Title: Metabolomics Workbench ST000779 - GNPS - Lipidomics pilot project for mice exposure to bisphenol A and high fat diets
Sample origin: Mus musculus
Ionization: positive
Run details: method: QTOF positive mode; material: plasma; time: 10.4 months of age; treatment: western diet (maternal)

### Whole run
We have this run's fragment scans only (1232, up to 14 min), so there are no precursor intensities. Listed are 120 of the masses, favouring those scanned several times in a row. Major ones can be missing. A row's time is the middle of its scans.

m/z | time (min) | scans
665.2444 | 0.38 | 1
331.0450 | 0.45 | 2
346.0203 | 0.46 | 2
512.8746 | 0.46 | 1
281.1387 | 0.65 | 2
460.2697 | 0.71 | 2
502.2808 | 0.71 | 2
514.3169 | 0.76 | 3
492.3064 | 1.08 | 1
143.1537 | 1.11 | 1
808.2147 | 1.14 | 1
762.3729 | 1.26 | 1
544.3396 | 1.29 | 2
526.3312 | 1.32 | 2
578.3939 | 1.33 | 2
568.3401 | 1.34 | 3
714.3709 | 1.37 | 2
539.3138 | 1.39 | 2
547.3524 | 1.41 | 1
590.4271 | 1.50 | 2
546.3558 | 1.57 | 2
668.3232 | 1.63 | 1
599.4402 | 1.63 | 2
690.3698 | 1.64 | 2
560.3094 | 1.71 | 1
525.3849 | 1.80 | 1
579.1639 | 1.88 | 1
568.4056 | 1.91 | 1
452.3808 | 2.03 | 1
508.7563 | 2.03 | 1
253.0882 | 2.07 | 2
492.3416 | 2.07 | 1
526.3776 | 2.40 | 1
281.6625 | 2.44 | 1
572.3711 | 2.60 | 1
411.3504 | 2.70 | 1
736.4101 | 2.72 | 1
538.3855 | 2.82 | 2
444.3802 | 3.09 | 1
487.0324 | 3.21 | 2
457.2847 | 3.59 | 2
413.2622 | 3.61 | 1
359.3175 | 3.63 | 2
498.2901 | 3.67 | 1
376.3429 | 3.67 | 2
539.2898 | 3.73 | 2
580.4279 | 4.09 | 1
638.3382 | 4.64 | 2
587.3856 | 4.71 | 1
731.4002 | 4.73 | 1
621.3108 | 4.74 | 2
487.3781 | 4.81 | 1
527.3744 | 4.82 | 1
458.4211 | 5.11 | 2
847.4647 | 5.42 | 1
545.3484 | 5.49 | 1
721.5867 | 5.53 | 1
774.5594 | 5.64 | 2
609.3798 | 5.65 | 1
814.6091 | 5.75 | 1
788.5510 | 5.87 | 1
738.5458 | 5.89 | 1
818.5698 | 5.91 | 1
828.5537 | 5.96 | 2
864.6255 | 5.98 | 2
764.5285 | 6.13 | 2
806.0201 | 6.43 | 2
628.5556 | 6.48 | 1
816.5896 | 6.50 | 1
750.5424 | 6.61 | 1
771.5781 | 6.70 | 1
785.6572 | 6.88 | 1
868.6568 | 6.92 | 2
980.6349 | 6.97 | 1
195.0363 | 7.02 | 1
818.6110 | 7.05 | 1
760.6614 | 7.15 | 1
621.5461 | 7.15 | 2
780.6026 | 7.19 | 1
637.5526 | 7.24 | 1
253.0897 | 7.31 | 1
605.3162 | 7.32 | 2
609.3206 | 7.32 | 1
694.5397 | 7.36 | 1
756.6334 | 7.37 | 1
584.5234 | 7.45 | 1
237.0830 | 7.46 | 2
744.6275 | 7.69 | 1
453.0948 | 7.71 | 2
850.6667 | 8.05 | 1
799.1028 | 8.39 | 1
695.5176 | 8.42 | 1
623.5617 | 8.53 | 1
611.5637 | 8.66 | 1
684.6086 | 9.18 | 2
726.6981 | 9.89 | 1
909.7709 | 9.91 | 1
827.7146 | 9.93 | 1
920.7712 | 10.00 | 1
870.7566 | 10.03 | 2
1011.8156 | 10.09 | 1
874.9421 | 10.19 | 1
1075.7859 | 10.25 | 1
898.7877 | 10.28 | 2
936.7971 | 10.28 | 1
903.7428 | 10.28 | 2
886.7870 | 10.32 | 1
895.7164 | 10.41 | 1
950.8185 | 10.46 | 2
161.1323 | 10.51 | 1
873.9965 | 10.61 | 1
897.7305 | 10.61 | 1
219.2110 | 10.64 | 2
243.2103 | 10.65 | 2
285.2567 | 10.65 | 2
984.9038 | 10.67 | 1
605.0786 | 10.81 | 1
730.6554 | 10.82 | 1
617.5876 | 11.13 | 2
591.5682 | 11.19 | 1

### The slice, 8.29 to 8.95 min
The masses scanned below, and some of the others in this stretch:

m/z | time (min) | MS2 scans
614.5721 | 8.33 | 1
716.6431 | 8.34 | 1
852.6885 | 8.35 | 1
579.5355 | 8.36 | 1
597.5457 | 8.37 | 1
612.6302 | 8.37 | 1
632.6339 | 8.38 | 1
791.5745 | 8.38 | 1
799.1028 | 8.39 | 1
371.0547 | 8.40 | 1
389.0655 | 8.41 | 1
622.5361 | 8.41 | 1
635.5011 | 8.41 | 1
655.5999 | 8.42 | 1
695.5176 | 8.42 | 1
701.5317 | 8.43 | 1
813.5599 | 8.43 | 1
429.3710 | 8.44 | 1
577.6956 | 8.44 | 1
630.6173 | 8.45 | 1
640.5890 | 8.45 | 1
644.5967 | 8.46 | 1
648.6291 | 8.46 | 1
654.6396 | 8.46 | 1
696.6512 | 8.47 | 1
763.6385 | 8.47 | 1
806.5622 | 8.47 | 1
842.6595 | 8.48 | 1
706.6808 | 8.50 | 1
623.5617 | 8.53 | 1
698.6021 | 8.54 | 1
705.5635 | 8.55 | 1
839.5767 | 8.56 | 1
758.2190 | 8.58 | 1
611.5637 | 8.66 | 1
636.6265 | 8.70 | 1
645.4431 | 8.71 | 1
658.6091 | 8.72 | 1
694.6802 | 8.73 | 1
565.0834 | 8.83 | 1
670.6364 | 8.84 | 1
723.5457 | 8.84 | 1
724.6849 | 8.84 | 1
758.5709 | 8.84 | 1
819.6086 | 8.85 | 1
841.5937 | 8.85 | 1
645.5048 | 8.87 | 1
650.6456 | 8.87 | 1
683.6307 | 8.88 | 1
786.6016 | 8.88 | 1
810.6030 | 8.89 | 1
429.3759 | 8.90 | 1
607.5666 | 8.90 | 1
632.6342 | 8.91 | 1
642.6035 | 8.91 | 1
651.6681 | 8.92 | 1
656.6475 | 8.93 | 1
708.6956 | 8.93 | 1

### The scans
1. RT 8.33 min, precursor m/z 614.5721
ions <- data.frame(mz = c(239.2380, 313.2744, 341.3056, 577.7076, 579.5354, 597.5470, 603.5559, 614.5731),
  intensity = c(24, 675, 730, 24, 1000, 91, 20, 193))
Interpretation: diacylglycerol; DG 16:0_18:0; C37H72O5; [M+NH4]+.
Peak assignments:
m/z 313.2744 C19H37O3+
m/z 341.3056 C21H41O3+
m/z 579.5354 C37H71O4+ loss of H2O + NH3
m/z 597.5470 C37H73O5+ loss of NH3
m/z 614.5731 C37H76NO5+ precursor

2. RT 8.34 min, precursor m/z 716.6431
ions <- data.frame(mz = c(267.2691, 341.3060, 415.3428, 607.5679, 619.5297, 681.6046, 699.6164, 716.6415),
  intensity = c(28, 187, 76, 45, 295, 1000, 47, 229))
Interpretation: C42H86NO7+; most likely C42H82O7 as [M+NH4]+. No structure assigned. Class: Glycerolipids.
Structure candidates for C42H82O7 [M+NH4]+, most likely first:
CCCCCCCCCCCCCCCCCC(=O)OCC(O)COCC(O)COC(=O)CCCCCCCCCCCCCCCCC, p=12%
CCCCCCCCCCCCCCCCCC(=O)OCC(COCC(O)CO)OC(=O)CCCCCCCCCCCCCCCCC, p=7%
CCCCCCCCCCCCCCCCCC(=O)OC(CO)COCC(CO)OC(=O)CCCCCCCCCCCCCCCCC, p=6%
CCCCCCCCCCCCCCCCCC(=O)OCC(O)COCC(CO)OC(=O)CCCCCCCCCCCCCCCCC, p=4%
CCCCCCCCCCCCCCCCCC(=O)OCC(COC(=O)CCCCCCCCCCCCCCCCC)OCC(O)CO (in silico), p=3%
other, p=68%
Peak assignments:
m/z 341.3060 C21H41O3+
m/z 415.3428 C24H47O5+
m/z 607.5679 C39H75O4+
m/z 681.6046 C42H81O6+ loss of H2O + NH3
m/z 699.6164 C42H83O7+ loss of NH3
m/z 716.6415 C42H86NO7+ precursor

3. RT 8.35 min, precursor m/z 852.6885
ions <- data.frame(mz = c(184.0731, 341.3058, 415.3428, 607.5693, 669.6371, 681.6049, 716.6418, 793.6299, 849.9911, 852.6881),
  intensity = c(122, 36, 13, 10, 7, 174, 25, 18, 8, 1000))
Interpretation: Lipid: PC O-42:4 (C50H94NO7P, [M+H]+). Only the total of carbons and double bonds is known.
Peak assignments:
m/z 184.0731 C5H15NO4P+
m/z 341.3058 C21H41O3+
m/z 607.5693 C39H75O4+
m/z 852.6881 C50H95NO7P+ precursor

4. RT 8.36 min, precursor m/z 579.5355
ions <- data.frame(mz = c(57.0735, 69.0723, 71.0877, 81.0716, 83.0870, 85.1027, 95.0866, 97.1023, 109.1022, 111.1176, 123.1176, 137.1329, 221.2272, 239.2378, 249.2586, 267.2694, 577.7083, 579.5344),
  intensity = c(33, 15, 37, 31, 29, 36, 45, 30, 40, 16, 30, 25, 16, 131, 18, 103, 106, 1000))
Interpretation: C37H71O4+; most likely C37H72O5 as [M+H-H2O]+. No structure assigned. Class: Glycerolipids.
Peak assignments:
m/z 95.0866 C7H11+
m/z 97.1023 C7H13+
m/z 109.1022 C8H13+
m/z 111.1176 C8H15+
m/z 123.1176 C9H15+
m/z 137.1329 C10H17+
m/z 221.2272 C16H29+
m/z 239.2378 C16H31O+
m/z 249.2586 C18H33+
m/z 267.2694 C18H35O+
m/z 579.5344 C37H71O4+ precursor

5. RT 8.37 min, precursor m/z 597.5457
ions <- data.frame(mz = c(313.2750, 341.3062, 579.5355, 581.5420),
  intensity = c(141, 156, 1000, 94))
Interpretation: Comes out with scan 1, and the two masses fit one molecule, C37H72O5, as [M+NH4]+ there and [M+H]+ here. So this ion is probably C37H73O5+.
Peak assignments:
m/z 313.2750 C19H37O3+
m/z 341.3062 C21H41O3+
m/z 579.5355 C37H71O4+ loss of H2O

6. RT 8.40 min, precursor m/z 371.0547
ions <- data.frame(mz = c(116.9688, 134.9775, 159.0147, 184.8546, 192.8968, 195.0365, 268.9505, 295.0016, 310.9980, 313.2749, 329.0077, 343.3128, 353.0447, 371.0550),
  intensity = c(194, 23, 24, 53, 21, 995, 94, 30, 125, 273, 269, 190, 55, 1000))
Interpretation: Reads as metal adduct ion.

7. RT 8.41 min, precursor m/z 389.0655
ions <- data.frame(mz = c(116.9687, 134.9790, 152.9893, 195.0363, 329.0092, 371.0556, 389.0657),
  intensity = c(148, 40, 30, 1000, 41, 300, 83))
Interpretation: Possibly a dimer of the ion at 195.0363. Neutral losses: H2O to 371.0556.

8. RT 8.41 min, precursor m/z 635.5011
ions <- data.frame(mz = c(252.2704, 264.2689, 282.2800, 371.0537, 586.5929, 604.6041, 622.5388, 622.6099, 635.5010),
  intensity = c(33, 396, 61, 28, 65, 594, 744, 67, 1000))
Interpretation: Composition C37H72KO5+; not identified further. This ion alone may not settle the call. Much of the strong signal is not assigned to this ion.

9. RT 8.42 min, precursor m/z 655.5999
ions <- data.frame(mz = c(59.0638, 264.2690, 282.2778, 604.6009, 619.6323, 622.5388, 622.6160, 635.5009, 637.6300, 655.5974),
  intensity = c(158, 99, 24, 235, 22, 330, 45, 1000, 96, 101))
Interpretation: Ion formula probably C42H80NaO3+. This ion alone may not settle the call. Much of the strong signal is not assigned to this ion.

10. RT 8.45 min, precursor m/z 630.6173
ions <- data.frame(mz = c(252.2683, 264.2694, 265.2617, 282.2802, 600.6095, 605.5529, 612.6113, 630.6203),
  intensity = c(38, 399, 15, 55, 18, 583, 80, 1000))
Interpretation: Composition C42H80NO2+; not identified further.

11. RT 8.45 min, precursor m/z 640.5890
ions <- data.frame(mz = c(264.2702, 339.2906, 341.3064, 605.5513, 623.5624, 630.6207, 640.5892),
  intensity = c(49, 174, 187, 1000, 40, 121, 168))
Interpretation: C39H78NO5+; most likely C39H74O5 as [M+NH4]+. No structure assigned. Class: Glycerolipids.
Peak assignments:
m/z 264.2702 C18H34N+
m/z 339.2906 C21H39O3+
m/z 341.3064 C21H41O3+
m/z 605.5513 C39H73O4+ loss of H2O + NH3
m/z 640.5892 C39H78NO5+ precursor

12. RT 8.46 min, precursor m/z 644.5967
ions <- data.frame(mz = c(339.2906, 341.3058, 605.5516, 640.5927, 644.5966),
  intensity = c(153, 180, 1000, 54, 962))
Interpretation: Ion formula probably C40H79NNaO3+.

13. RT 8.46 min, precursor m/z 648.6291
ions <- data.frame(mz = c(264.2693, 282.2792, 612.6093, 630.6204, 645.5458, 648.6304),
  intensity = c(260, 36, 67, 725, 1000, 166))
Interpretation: Composition C42H82NO3+; not identified further.

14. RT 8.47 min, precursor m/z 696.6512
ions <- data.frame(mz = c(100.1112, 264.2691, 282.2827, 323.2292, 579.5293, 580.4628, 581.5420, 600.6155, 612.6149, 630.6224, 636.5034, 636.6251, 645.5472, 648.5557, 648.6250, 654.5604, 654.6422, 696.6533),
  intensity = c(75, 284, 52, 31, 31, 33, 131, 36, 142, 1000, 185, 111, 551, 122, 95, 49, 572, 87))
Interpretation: Ion formula probably C43H86NO5+. This scan alone may not settle the call.
Peak assignments:
m/z 264.2691 C18H34N+
m/z 630.6224 C42H80NO2+
m/z 654.6422 C41H84NO4+ loss of C2H2O
m/z 696.6533 C43H86NO5+ precursor

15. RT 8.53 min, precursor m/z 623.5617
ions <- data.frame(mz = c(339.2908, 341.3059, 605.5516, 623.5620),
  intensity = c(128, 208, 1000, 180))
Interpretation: Appears at about the same time as scan 11, and together they fit one molecule, C39H74O5, as [M+NH4]+ there and [M+H]+ here. So this ion is probably C39H75O5+.
Peak assignments:
m/z 339.2908 C21H39O3+
m/z 341.3059 C21H41O3+
m/z 605.5516 C39H73O4+ loss of H2O
m/z 623.5620 C39H75O5+ precursor

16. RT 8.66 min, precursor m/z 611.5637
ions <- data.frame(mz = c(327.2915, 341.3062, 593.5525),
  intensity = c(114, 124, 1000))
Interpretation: Ion formula probably C38H75O5+.
Peak assignments:
m/z 327.2915 C20H39O3+
m/z 341.3062 C21H41O3+
m/z 593.5525 C38H73O4+ loss of H2O

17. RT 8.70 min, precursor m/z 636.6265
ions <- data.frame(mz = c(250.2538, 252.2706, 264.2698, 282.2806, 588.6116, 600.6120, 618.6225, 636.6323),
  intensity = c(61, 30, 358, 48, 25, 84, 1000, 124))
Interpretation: Level 3: Cer 18:1;O2/23:0 | C41H81NO3 | [M+H]+.
Peak assignments:
m/z 250.2538 C17H32N+
m/z 264.2698 C18H34N+
m/z 282.2806 C18H36NO+
m/z 600.6120 C41H78NO+ loss of 2 H2O
m/z 618.6225 C41H80NO2+ loss of H2O
m/z 636.6323 C41H82NO3+ precursor

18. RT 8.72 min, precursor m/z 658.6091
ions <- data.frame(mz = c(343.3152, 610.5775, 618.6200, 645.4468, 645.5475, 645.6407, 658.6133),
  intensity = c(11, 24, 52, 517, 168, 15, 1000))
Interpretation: Comes out with scan 17, and the two masses fit one molecule, C41H81NO3, as [M+H]+ there and [M+Na]+ here. So this ion is probably C41H81NNaO3+.

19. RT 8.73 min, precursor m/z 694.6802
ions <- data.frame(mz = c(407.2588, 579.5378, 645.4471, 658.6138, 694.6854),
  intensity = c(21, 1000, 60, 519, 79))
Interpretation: Reads as inorganic or metal-containing ion.

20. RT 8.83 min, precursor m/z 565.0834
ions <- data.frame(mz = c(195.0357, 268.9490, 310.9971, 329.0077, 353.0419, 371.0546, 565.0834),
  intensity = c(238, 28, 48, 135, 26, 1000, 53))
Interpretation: Tentative formulas, best first: C16H27N2O16P2+ 0.15.

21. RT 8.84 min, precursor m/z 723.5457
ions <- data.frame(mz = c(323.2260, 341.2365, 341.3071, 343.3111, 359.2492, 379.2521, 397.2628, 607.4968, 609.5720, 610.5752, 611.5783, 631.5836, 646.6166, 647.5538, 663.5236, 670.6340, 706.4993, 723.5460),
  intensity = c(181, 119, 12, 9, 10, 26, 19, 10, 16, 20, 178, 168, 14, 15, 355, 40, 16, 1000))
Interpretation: Neutral losses: C2H4O2 to 663.5236. Tentative formulas, best first: C41H76N2O6P+ 0.20.

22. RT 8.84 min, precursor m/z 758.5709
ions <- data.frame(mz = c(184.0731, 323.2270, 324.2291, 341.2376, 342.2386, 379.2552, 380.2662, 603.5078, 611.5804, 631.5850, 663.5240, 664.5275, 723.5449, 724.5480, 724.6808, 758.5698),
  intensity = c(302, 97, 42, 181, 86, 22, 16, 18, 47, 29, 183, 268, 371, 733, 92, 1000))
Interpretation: Ion formula probably C42H81NO8P+.

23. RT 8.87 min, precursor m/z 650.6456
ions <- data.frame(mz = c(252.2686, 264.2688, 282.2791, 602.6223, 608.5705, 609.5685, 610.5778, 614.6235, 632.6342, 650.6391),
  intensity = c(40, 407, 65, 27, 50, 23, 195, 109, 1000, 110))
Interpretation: Fragments are those of a ceramide. Mass fits Cer 18:1;O2/24:0, C42H83NO3, as [M+H]+.
Peak assignments:
m/z 264.2688 C18H34N+
m/z 282.2791 C18H36NO+
m/z 614.6235 C42H80NO+ loss of 2 H2O
m/z 632.6342 C42H82NO2+ loss of H2O
m/z 650.6391 C42H84NO3+ precursor

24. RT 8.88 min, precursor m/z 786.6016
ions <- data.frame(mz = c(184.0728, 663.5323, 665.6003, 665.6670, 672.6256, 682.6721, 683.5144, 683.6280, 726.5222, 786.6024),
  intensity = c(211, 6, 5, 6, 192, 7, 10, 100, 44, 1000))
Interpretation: PC 36:2, C44H84NO8P, [M+H]+; phosphatidylcholine by its class-specific fragments.
Peak assignments:
m/z 184.0728 C5H15NO4P+
m/z 683.5144 C43H72O4P+
m/z 726.5222 C41H75O8P+•
m/z 786.6024 C44H85NO8P+ precursor

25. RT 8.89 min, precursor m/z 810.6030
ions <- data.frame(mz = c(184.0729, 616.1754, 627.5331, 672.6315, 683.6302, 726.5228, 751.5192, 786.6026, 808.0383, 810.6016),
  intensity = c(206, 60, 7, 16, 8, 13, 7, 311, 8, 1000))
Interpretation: [M+H]+ of PC 38:4, C46H84NO8P (rule-based lipid annotation). Sum composition; the individual chains are not resolved.
Peak assignments:
m/z 184.0729 C5H15NO4P+
m/z 672.6315 C44H82NO3+
m/z 726.5228 C44H73NO5P+
m/z 810.6016 C46H85NO8P+ precursor

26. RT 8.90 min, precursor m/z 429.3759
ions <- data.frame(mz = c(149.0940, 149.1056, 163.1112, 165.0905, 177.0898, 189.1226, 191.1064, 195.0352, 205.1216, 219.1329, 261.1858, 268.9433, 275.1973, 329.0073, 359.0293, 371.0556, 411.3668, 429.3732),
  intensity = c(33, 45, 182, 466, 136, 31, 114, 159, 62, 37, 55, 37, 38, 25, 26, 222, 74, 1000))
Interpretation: C29H49O2+; most likely C29H48O2 as [M+H]+. No structure assigned. Class: Prenol lipids.
Structure candidates for C29H48O2 [M+H]+, most likely first:
Cc1c(C)c2c(c(C)c1O)CCC(C)(C=CCC(C)CCCC(C)CCCC(C)C)O2, p=25%
C=C(C)C(CCC(C)CCCC(C)C)CCC1(C)CCc2c(C)c(O)c(C)c(C)c2O1, p=3%
other, p=72%
Peak assignments:
m/z 163.1112 C11H15O+
m/z 165.0905 C10H13O2+
m/z 191.1064 C12H15O2+
m/z 205.1216 C13H17O2+
m/z 261.1858 C17H25O2+
m/z 429.3732 C29H49O2+ precursor

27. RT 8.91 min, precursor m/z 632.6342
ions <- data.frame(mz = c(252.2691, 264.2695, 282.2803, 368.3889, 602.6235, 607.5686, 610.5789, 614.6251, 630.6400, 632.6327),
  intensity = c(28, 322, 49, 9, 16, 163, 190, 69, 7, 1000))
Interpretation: Elutes with scan 23, and the two masses fit one molecule, C42H83NO3, as [M+H]+ there and [M+H-H2O]+ here. So this ion is probably C42H82NO2+.
Peak assignments:
m/z 252.2691 C17H34N+
m/z 264.2695 C18H34N+
m/z 282.2803 C18H36NO+
m/z 602.6235 C41H80NO+ loss of CH2O
m/z 614.6251 C42H80NO+ loss of H2O
m/z 632.6327 C42H82NO2+ precursor

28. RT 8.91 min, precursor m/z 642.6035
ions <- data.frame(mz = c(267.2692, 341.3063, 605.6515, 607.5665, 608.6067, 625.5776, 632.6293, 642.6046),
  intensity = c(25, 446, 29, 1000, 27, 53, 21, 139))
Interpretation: diacylglycerol; DG 18:0_18:0; C39H76O5; [M+NH4]+.
Peak assignments:
m/z 341.3063 C21H41O3+
m/z 607.5665 C39H75O4+ loss of H2O + NH3
m/z 625.5776 C39H77O5+ loss of NH3
m/z 642.6046 C39H80NO5+ precursor

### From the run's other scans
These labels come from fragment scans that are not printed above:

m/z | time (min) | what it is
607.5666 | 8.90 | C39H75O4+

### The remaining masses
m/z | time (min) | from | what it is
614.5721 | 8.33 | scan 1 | DG 16:0_18:0, C37H72O5 [M+NH4]+
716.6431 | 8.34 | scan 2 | probably C42H82O7 [M+NH4]+
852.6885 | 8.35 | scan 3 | PC O-42:4, C50H94NO7P [M+H]+
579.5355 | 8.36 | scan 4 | probably C37H72O5 [M+H-H2O]+
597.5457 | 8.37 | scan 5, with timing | probably [M+H]+ of the molecule that gives 614.5721 (DG 16:0_18:0)
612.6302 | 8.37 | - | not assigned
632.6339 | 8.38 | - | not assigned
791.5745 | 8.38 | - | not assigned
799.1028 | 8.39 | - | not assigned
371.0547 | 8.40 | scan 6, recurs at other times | probably a metal adduct ion (perhaps background, or a peak's tail)
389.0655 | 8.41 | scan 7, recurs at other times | not assigned (perhaps background, or a peak's tail)
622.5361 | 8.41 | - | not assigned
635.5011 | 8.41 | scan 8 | probably C37H72KO5+ (the spectrum may be mixed)
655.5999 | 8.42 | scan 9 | tentatively C42H80NaO3+ (the spectrum may be mixed)
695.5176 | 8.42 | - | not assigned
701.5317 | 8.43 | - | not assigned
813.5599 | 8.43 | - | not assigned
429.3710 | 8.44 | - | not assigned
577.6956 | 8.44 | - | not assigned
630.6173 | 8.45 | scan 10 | probably C42H80NO2+
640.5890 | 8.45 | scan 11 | probably C39H74O5 [M+NH4]+
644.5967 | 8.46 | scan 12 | tentatively C40H79NNaO3+
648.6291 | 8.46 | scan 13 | probably C42H82NO3+
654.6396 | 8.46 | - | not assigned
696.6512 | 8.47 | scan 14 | tentatively C43H86NO5+
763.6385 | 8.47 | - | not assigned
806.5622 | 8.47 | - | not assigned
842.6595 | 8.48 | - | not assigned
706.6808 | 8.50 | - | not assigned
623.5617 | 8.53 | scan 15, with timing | probably [M+H]+ of the molecule that gives 640.5890 (C39H74O5)
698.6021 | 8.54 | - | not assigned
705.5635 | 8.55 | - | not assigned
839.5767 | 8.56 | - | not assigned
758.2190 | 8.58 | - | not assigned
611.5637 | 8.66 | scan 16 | tentatively C38H75O5+
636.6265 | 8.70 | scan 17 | Cer 18:1;O2/23:0, C41H81NO3 [M+H]+
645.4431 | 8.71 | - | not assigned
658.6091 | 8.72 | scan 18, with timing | probably [M+Na]+ of the molecule that gives 636.6265 (Cer 18:1;O2/23:0)
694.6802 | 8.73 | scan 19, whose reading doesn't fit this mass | not assigned
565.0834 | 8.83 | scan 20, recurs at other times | not assigned (perhaps background, or a peak's tail)
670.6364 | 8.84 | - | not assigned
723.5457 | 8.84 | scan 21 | not assigned
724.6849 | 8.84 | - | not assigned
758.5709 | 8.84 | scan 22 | tentatively C42H81NO8P+
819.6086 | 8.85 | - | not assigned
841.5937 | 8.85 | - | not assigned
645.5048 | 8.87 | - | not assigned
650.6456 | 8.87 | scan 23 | Cer 18:1;O2/24:0, C42H83NO3 [M+H]+
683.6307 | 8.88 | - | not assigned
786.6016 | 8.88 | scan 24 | PC 36:2, C44H84NO8P [M+H]+
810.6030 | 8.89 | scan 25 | PC 38:4, C46H84NO8P [M+H]+
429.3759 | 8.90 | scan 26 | probably C29H48O2 [M+H]+
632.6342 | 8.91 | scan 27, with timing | probably [M+H-H2O]+ of the molecule that gives 650.6456 (Cer 18:1;O2/24:0)
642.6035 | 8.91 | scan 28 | DG 18:0_18:0, C39H76O5 [M+NH4]+
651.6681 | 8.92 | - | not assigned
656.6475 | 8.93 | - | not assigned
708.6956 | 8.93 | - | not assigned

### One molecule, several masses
- At 8.33 min, 2 masses probably come from one molecule, DG 16:0_18:0 (C37H72O5): 614.5721 [M+NH4]+ and 597.5457 [M+H]+.
- At 8.45 min, 2 masses probably come from one molecule, C39H74O5: 640.5890 [M+NH4]+ and 623.5617 [M+H]+.
- At 8.70 min, 2 masses probably come from one molecule, Cer 18:1;O2/23:0 (C41H81NO3): 636.6265 [M+H]+ and 658.6091 [M+Na]+.
- At 8.87 min, 2 masses probably come from one molecule, Cer 18:1;O2/24:0 (C42H83NO3): 650.6456 [M+H]+ and 632.6342 [M+H-H2O]+.